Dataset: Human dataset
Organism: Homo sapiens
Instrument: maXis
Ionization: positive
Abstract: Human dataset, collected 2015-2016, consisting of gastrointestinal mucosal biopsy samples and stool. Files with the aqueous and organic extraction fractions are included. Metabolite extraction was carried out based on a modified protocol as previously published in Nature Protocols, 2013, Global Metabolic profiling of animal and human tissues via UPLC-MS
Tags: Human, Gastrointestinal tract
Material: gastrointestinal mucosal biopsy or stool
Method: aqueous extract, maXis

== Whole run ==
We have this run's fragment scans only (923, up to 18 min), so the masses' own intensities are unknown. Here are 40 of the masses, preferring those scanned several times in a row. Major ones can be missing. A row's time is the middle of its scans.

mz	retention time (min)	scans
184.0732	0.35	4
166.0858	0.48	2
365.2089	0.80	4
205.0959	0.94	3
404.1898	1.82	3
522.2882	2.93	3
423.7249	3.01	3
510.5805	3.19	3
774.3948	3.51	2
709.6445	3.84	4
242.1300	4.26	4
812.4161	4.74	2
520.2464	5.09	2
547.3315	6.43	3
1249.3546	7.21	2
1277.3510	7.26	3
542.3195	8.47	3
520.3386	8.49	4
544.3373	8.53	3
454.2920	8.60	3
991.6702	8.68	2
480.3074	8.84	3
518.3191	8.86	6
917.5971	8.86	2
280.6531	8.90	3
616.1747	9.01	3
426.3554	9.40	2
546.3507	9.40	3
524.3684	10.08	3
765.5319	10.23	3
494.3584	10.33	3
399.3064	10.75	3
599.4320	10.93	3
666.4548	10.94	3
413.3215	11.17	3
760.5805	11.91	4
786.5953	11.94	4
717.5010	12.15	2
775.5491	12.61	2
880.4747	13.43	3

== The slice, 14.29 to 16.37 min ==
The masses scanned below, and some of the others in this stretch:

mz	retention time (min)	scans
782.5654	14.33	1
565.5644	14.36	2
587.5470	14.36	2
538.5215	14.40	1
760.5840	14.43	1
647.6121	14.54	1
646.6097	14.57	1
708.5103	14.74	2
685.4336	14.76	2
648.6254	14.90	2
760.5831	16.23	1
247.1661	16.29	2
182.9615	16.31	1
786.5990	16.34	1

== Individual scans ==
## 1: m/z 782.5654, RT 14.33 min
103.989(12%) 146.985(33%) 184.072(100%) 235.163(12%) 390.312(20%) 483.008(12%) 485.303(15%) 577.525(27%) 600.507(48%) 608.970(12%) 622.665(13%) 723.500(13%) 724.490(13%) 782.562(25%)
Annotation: C44H81NO8P+; most likely C44H80NO8P as [M+H]+. No structure assigned. Likely class: Glycerophospholipids.
Peaks:
- m/z 782.562 precursor
- m/z 724.490 C40H71NO8P+ (loss of C4H10)
- m/z 723.500 C41H72O8P+ (loss of C3H9N)
- m/z 577.525 C40H67NO+•
- m/z 485.303 C26H46O6P+
- m/z 390.312 C21H45NO3P+
- m/z 146.985 C4H4O4P+

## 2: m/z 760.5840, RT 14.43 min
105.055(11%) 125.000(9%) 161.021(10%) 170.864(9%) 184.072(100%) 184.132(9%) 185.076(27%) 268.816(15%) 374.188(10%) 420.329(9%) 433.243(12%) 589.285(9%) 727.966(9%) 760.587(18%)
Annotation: Level 3: PC 34:1 | C42H82NO8P | [M+H]+. Only the total of carbons and double bonds is known.
Peaks:
- m/z 760.587 precursor
- m/z 184.132 C10H18NO2+
- m/z 161.021 C2H10O6P+
- m/z 125.000 C2H6O4P+
- m/z 105.055 C4H9O3+

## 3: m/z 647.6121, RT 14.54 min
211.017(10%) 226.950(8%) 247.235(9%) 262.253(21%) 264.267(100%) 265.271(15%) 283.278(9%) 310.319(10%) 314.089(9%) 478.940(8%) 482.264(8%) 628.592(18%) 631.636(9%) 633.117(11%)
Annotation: Likely the lipid Cer 42:3;O2 (C42H79NO3, [M+H]+). The selected precursor is its M+1 isotope peak.

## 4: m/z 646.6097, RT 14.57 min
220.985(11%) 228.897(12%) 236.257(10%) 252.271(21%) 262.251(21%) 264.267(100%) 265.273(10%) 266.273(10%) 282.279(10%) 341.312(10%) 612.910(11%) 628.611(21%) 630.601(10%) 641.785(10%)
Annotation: The fragments point to ceramide: Cer 18:1;O2/24:2, C42H79NO3, [M+H]+.
Peaks:
- m/z 282.279 C18H36NO+
- m/z 264.267 C18H34N+
- m/z 262.251 C18H32N+

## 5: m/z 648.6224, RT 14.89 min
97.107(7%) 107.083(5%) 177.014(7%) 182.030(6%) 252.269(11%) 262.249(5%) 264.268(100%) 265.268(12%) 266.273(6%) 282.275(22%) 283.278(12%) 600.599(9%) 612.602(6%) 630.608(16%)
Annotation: Likely the lipid Cer 42:2;O2 (C42H81NO3, [M+H]+).
Peaks:
- m/z 264.268 C18H34N+
- m/z 252.269 C17H34N+

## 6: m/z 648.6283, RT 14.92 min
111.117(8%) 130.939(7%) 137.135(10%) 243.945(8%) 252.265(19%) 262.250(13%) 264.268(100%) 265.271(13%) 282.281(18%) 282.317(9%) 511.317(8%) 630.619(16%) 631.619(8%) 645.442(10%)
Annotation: Cer 18:1;O2/24:1, C42H81NO3, [M+H]+; ceramide by its class-specific fragments.
Peaks:
- m/z 630.619 C42H80NO2+ (loss of H2O)
- m/z 282.317 C19H40N+
- m/z 282.281 C18H36NO+
- m/z 264.268 C18H34N+
- m/z 111.117 C8H15+

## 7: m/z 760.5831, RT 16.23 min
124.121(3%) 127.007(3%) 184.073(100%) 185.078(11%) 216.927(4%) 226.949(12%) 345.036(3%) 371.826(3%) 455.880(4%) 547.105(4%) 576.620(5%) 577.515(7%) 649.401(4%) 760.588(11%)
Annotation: phosphatidylcholine; PC 34:1; C42H82NO8P; [M+H]+.
Peaks:
- m/z 760.588 precursor
- m/z 184.073 C5H15NO4P+

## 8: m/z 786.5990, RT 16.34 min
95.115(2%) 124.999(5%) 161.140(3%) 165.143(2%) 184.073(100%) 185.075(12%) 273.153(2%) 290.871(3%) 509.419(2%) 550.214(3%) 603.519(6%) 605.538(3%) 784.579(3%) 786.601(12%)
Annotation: [M+H]+ of PC 36:2, C44H84NO8P (rule-based lipid annotation). Only the total of carbons and double bonds is known.
Peaks:
- m/z 786.601 precursor
- m/z 184.073 C5H15NO4P+
- m/z 124.999 C2H6O4P+

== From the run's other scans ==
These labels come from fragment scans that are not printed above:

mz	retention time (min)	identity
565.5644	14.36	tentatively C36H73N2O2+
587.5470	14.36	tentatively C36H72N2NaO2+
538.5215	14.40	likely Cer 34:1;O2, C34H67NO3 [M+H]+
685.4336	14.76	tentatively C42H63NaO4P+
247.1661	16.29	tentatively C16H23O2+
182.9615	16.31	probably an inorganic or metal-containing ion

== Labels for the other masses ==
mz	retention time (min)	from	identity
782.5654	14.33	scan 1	probably C44H80NO8P [M+H]+
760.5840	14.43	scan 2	PC 34:1, C42H82NO8P [M+H]+
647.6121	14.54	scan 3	perhaps an isotope peak of C42H80NO3+
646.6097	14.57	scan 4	Cer 18:1;O2/24:2, C42H79NO3 [M+H]+
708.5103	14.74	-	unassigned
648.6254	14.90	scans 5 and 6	likely Cer 42:2;O2, C42H81NO3 [M+H]+
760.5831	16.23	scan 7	PC 34:1, C42H82NO8P [M+H]+
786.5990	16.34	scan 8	PC 36:2, C44H84NO8P [M+H]+